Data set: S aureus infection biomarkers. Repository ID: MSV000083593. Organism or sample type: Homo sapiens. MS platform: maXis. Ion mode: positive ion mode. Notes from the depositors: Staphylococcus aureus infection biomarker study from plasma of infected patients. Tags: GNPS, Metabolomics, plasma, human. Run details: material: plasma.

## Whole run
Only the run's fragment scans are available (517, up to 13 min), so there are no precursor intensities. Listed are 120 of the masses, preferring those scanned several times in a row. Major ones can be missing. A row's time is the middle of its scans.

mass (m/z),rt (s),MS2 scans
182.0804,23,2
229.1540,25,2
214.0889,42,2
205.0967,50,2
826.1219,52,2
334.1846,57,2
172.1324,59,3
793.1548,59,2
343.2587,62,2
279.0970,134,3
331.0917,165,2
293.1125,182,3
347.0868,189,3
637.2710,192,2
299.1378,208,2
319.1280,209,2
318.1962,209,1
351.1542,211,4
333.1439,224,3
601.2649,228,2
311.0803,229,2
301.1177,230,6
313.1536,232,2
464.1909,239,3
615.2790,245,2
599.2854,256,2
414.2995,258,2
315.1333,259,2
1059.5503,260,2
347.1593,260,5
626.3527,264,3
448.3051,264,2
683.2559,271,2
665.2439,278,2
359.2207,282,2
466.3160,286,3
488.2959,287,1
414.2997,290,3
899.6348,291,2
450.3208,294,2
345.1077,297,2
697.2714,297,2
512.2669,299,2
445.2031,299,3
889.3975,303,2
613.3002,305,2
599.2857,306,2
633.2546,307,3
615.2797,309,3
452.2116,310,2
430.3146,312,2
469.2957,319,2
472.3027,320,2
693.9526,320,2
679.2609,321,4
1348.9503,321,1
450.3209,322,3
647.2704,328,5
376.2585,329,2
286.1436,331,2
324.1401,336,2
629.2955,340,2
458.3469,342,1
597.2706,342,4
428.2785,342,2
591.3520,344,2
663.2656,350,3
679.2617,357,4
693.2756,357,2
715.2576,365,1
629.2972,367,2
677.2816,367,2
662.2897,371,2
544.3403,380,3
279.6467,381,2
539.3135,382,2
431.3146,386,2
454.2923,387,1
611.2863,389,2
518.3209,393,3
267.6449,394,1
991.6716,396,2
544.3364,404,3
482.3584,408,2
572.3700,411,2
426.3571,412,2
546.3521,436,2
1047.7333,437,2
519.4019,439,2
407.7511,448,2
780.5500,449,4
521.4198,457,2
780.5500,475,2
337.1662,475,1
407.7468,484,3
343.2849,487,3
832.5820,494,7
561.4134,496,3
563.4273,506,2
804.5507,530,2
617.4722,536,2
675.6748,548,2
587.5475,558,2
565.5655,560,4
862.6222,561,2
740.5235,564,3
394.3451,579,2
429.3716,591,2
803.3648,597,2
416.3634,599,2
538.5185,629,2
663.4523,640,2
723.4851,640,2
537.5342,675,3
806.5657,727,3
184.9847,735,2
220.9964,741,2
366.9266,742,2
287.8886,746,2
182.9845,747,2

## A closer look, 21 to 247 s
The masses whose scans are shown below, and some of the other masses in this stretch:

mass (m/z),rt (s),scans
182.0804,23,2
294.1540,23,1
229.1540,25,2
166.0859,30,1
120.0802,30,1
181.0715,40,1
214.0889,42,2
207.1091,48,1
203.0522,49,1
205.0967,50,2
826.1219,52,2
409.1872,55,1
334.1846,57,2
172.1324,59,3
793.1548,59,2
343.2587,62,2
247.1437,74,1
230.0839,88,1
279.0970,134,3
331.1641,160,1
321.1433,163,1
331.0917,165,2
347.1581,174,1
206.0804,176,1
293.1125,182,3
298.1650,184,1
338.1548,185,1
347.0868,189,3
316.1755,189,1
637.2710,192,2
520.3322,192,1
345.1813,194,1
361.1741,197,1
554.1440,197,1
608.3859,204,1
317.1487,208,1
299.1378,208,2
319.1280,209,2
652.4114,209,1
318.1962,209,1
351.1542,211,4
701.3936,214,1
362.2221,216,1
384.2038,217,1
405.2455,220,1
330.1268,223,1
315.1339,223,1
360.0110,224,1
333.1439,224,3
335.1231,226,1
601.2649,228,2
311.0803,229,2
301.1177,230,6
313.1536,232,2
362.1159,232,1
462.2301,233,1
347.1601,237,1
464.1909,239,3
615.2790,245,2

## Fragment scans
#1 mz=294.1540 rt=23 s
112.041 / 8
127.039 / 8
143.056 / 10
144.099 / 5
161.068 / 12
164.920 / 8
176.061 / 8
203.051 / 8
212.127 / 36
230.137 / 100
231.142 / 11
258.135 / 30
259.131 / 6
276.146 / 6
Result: Precursor loses CH2O2 + H2O to 230.137. Ion C12H24NO7+, likely [M+H]+ of C12H23NO7; structure open. This scan alone may not settle the call. Confidence 0.92.
Candidates for C12H23NO7 [M+H]+, with the chance of each:
  CC(C)CC(NC(C=O)C(O)C(O)C(O)CO)C(=O)O, p=14%
  CCC(C)C(NC(C=O)C(O)C(O)C(O)CO)C(=O)O (in silico), p=4%
  something else, p=82%

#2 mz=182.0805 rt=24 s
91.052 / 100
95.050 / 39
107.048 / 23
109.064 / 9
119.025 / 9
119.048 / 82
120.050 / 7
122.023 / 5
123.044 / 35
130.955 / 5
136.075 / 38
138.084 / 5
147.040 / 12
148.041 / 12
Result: [M+H]+ of Tyrosine (C9H11NO3); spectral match. C(c1ccc(O)cc1)C(N)C(=O)O

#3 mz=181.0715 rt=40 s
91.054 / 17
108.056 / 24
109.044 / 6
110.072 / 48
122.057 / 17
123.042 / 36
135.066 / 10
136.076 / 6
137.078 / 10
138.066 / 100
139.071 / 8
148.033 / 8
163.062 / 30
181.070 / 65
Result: Precursor loses HNCO to 138.066, CH2O2 to 135.066. Likely Theobromine, Cn1cnc2c1c(=O)[nH]c(=O)n2C (C7H8N4O2, [M+H]+). Confidence 0.87.
Candidates for C7H8N4O2 [M+H]+, with the chance of each:
  Theobromine, Cn1cnc2c1c(=O)[nH]c(=O)n2C, p=87%
  something else, p=13%

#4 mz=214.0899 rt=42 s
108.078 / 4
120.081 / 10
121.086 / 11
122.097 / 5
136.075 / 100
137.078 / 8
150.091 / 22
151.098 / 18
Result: Ion C10H16NO2S+, likely [M+H]+ of C10H15NO2S; structure open. Confidence 0.97. Class: Pyridines and derivatives.
Candidates for C10H15NO2S [M+H]+, with the chance of each:
  4-methoxy-3,5-dimethyl-2-(methylsulfinylmethyl)pyridine, COc1c(C)cnc(CS(C)=O)c1C, p=36%
  something else, p=64%

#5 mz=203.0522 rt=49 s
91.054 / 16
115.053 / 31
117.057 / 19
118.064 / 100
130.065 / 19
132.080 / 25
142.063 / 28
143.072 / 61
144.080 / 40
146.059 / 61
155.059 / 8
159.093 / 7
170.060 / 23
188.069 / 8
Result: Fragments with one fitting formula: 130.065 C9H8N+, 115.053 C9H7+, 91.054 C7H7+. Often a marker: 130.065 (indole methylene), 91.054 (benzyl or tropylium); isomers are possible.

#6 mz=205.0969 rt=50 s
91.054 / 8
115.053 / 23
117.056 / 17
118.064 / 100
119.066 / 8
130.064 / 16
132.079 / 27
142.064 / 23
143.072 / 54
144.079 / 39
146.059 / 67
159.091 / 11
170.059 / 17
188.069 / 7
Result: C11H12N2O2, seen as [M+H]+. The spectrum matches Tryptophan, NC(Cc1c[nH]c2ccccc12)C(=O)O (MSI level 2).

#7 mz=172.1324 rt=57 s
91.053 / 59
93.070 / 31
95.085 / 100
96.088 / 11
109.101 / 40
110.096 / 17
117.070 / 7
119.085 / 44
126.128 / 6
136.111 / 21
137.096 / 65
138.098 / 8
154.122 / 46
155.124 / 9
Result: Neutral formula C9H17NO2 ([M+H]+); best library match gabapentin, SMILES NCC1(CC(=O)O)CCCCC1.

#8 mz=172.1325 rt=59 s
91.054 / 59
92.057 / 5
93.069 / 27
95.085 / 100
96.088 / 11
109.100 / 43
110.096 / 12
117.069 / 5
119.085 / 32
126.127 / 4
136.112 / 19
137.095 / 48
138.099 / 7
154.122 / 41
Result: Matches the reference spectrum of gabapentin. Formula C9H17NO2, ion [M+H]+, structure NCC1(CC(=O)O)CCCCC1.

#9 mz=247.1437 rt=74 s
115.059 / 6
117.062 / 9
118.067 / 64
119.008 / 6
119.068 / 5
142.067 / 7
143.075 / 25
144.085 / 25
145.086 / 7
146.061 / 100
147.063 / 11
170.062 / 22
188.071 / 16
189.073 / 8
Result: Precursor loses C3H9N to 188.071. Best ion formula, uncertain: C14H19N2O2+. This spectrum alone may not be enough to confirm it. Some main peaks are unassigned, so the spectrum may be mixed.

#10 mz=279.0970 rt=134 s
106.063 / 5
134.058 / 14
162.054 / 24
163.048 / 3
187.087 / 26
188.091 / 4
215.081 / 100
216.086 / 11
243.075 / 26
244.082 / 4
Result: Ion C13H15N2O5+, likely [M+H]+ of C13H14N2O5; structure open. Confidence 0.85.

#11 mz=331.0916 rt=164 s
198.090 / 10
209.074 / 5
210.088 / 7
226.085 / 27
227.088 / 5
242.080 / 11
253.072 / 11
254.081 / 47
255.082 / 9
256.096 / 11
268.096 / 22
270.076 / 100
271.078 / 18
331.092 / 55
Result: Likely COC(=O)c1c(C)nc(C)c(C(=O)O)c1-c1ccccc1[N+](=O)[O-] (C16H14N2O6, [M+H]+). Confidence 0.73.
Candidates for C16H14N2O6 [M+H]+, with the chance of each:
  COC(=O)c1c(C)nc(C)c(C(=O)O)c1-c1ccccc1[N+](=O)[O-], p=73%
  something else, p=27%

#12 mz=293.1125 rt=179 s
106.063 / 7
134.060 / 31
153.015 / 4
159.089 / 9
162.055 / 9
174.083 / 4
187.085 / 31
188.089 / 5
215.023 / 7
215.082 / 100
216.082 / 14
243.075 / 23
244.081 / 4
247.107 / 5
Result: Ion C14H17N2O5+, likely [M+H]+ of C14H16N2O5; structure open. Confidence 0.87.

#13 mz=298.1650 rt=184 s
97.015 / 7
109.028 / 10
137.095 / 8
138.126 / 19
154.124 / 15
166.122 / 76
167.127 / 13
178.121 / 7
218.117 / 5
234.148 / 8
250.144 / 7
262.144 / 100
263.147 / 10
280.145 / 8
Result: Precursor loses 2 H2O to 262.144, C5H8O4 to 166.122. Composition C15H24NO5+; not identified further. This scan alone may not settle the call.

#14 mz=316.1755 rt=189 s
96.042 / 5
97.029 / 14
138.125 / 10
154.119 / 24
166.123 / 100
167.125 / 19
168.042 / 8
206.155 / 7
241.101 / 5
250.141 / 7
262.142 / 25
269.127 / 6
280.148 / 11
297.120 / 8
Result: Precursor loses 3 H2O to 262.142. Best ion formula, uncertain: C15H26NO6+. This spectrum alone may not be enough to confirm it.

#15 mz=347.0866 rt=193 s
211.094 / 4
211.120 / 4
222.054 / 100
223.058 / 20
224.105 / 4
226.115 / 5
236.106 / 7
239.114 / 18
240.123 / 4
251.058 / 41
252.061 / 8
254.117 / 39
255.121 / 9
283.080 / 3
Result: Best ion formula, uncertain: C16H15N2O7+. Confidence 0.59.
Candidates for C16H14N2O7 [M+H]+, with the chance of each:
  COC(=O)c1c(C)nc(CO)c(C(=O)O)c1-c1ccccc1[N+](=O)[O-], p=15%
  COC(=O)c1c(CO)nc(C)c(C(=O)O)c1-c1cccc([N+](=O)[O-])c1 (in silico), p=6%
  COC(=O)c1c(C)nc(CO)c(C(=O)O)c1-c1cccc([N+](=O)[O-])c1 (in silico), p=3%
  something else, p=76%

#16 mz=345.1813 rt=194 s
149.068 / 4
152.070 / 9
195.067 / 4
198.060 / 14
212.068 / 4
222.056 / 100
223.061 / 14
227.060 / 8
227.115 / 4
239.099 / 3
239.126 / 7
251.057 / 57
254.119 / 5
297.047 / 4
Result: Best ion formula, uncertain: C19H25N2O4+. This scan alone may not settle the call. Some main peaks are unassigned, so the spectrum may be mixed.

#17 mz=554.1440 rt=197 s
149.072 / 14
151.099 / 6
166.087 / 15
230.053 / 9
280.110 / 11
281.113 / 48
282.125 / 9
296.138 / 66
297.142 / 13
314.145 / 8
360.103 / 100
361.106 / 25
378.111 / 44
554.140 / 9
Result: Precursor loses C6H8O6 to 378.111. Ion C23H28N3O11S+, likely [M+H]+ of C23H27N3O11S; structure open. Confidence 0.76.

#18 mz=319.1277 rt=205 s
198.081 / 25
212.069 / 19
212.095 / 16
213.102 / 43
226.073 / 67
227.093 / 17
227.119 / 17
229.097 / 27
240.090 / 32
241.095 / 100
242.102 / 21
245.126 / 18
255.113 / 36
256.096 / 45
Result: Precursor loses C2H2O3 to 245.126. Ion C16H19N2O5+, likely [M+H]+ of C16H18N2O5; structure open. Confidence 0.88.
Candidates for C16H18N2O5 [M+H]+, with the chance of each:
  C=CC1=C(C)C(O)(C=C2NC(=O)C(CCC(=O)O)=C2C)NC1=O, p=9%
  C=CC1=C(C)C(=O)NC1(O)C=C1NC(=O)C(CCC(=O)O)=C1C, p=8%
  C=CC1=C(C)C(=O)NC1=CC1(O)NC(=O)C(CCC(=O)O)=C1C, p=5%
  something else, p=78%

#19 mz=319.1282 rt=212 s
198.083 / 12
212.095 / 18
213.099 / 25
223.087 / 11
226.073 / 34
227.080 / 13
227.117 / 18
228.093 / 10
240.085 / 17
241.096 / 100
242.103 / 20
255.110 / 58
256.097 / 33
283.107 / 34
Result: Ion C16H19N2O5+, likely [M+H]+ of C16H18N2O5; structure open. Confidence 0.90.
Candidates for C16H18N2O5 [M+H]+, with the chance of each:
  C=CC1=C(C)C(O)(C=C2NC(=O)C(CCC(=O)O)=C2C)NC1=O, p=9%
  C=CC1=C(C)C(=O)NC1(O)C=C1NC(=O)C(CCC(=O)O)=C1C, p=8%
  C=CC1=C(C)C(=O)NC1=CC1(O)NC(=O)C(CCC(=O)O)=C1C, p=5%
  something else, p=78%

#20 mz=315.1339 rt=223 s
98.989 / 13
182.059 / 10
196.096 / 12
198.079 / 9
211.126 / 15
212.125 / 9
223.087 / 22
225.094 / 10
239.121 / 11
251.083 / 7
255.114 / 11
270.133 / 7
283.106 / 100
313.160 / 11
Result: Precursor loses CH4O to 283.106. Ion C17H19N2O4+, likely [M+H]+ of C17H18N2O4; structure open. Confidence 0.73.
Candidates for C17H18N2O4 [M+H]+, with the chance of each:
  DMCM, CCc1c(C(=O)OC)ncc2[nH]c3cc(OC)c(OC)cc3c12, p=11%
  something else, p=89%

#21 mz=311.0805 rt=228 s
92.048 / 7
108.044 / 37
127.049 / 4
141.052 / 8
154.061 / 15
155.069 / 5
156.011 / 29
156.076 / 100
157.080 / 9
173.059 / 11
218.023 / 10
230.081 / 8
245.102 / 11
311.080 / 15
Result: Composition C12H15N4O4S+; not identified further. Confidence 1.00. Class: Benzene and substituted derivatives.

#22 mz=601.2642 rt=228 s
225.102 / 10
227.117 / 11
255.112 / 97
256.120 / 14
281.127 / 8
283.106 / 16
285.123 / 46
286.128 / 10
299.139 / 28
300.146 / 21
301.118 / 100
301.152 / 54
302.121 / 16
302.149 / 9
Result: Ion C33H37N4O7+, likely [M+H]+ of C33H36N4O7; structure open. Confidence 0.95.

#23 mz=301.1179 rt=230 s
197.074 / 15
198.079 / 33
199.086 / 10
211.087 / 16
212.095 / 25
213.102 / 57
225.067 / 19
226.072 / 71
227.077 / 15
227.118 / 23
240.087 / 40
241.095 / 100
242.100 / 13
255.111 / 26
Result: Composition C16H17N2O4+; not identified further. Confidence 0.91.

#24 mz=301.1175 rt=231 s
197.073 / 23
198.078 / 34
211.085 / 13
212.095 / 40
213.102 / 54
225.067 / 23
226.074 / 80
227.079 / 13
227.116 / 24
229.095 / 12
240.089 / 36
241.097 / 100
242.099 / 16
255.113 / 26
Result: Composition C16H17N2O4+; not identified further. Confidence 0.91.

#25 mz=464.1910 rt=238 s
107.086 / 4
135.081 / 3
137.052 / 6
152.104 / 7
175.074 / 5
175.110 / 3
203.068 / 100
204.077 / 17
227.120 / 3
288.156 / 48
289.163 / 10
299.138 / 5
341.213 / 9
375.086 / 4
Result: Composition C23H30NO9+; not identified further. Confidence 0.99.

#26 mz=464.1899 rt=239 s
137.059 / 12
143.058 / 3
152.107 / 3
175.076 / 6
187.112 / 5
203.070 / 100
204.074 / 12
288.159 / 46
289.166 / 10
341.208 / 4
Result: Ion C23H30NO9+, likely [M+H]+ of C23H29NO9; structure open. Confidence 0.95.
Candidates for C23H29NO9 [M+H]+, with the chance of each:
  COc1cc(C=CC=CC(=O)N2CCCCC2)ccc1OC1OC(C(=O)O)C(O)C(O)C1O (in silico), p=22%
  something else, p=78%

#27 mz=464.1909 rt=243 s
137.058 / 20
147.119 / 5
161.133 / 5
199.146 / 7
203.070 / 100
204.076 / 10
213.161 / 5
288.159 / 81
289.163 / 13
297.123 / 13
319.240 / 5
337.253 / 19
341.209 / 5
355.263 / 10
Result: Precursor loses C6H8O6 to 288.159. Ion C23H30NO9+, likely [M+H]+ of C23H29NO9; structure open. Confidence 0.84.
Candidates for C23H29NO9 [M+H]+, with the chance of each:
  COc1cc(C=CC=CC(=O)N2CCCCC2)ccc1OC1OC(C(=O)O)C(O)C(O)C1O (in silico), p=20%
  something else, p=80%

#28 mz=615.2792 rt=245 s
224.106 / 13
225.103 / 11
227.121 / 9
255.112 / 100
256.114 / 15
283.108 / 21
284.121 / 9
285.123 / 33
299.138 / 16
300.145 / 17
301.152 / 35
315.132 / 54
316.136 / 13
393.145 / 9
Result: Ion C34H39N4O7+, likely [M+H]+ of C34H38N4O7; structure open. Confidence 0.95.

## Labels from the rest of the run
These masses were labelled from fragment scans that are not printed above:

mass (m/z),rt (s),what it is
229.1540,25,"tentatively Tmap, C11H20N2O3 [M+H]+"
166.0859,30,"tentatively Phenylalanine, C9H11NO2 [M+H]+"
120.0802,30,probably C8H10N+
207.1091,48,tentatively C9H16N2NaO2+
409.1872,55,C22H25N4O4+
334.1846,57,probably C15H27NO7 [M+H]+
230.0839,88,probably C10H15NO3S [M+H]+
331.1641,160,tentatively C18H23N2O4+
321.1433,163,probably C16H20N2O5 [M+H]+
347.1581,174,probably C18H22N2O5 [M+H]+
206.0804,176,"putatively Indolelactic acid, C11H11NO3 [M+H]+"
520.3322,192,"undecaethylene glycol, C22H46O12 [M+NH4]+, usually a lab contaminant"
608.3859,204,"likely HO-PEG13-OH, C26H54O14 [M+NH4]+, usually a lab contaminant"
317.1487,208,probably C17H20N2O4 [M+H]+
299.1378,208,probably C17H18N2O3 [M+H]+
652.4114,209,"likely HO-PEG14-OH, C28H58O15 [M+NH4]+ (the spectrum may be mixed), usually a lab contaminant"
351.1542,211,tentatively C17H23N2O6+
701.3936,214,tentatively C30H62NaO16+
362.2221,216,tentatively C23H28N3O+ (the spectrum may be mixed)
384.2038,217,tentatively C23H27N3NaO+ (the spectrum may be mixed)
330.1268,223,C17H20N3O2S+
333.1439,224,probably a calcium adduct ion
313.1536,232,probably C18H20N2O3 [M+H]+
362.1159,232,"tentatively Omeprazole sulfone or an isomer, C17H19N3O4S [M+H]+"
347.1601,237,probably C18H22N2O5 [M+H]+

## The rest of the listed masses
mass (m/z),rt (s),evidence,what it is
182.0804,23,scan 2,"putatively Tyrosine, C9H11NO3 [M+H]+"
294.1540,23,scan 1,probably C12H23NO7 [M+H]+
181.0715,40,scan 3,"likely Theobromine, C7H8N4O2 [M+H]+"
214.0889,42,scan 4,probably C10H15NO2S [M+H]+
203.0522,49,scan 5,unlabelled
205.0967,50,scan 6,"putatively Tryptophan, C11H12N2O2 [M+H]+"
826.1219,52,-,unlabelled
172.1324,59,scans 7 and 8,"putatively gabapentin, C9H17NO2 [M+H]+"
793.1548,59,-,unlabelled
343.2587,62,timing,probably [2M+H]+ of the molecule that gives 172.1324 (putatively gabapentin)
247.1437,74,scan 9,tentatively C14H19N2O2+ (the spectrum may be mixed)
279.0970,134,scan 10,probably C13H14N2O5 [M+H]+
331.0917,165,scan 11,"likely COC(=O)c1c(C)nc(C)c(C(=O)O)c1-c1ccccc1[N+](=O)[O-], C16H14N2O6 [M+H]+"
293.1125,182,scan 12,probably C14H16N2O5 [M+H]+
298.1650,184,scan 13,probably C15H24NO5+
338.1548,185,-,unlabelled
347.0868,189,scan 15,tentatively C16H15N2O7+
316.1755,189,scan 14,tentatively C15H26NO6+
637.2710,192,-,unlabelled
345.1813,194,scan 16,tentatively C19H25N2O4+ (the spectrum may be mixed)
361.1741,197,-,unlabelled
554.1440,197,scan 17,probably C23H27N3O11S [M+H]+
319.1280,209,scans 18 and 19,probably C16H18N2O5 [M+H]+
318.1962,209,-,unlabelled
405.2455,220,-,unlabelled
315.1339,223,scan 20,probably C17H18N2O4 [M+H]+
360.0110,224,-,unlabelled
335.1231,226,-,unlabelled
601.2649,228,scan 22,probably C33H36N4O7 [M+H]+
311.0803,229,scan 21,C12H15N4O4S+
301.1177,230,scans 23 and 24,C16H17N2O4+
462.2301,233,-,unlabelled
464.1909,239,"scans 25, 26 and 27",probably C23H29NO9 [M+H]+
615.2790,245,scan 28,probably C34H38N4O7 [M+H]+

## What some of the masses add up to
- At 59 s, 2 masses probably come from one molecule, putatively gabapentin (C9H17NO2): 172.1324 [M+H]+ and 343.2587 [2M+H]+.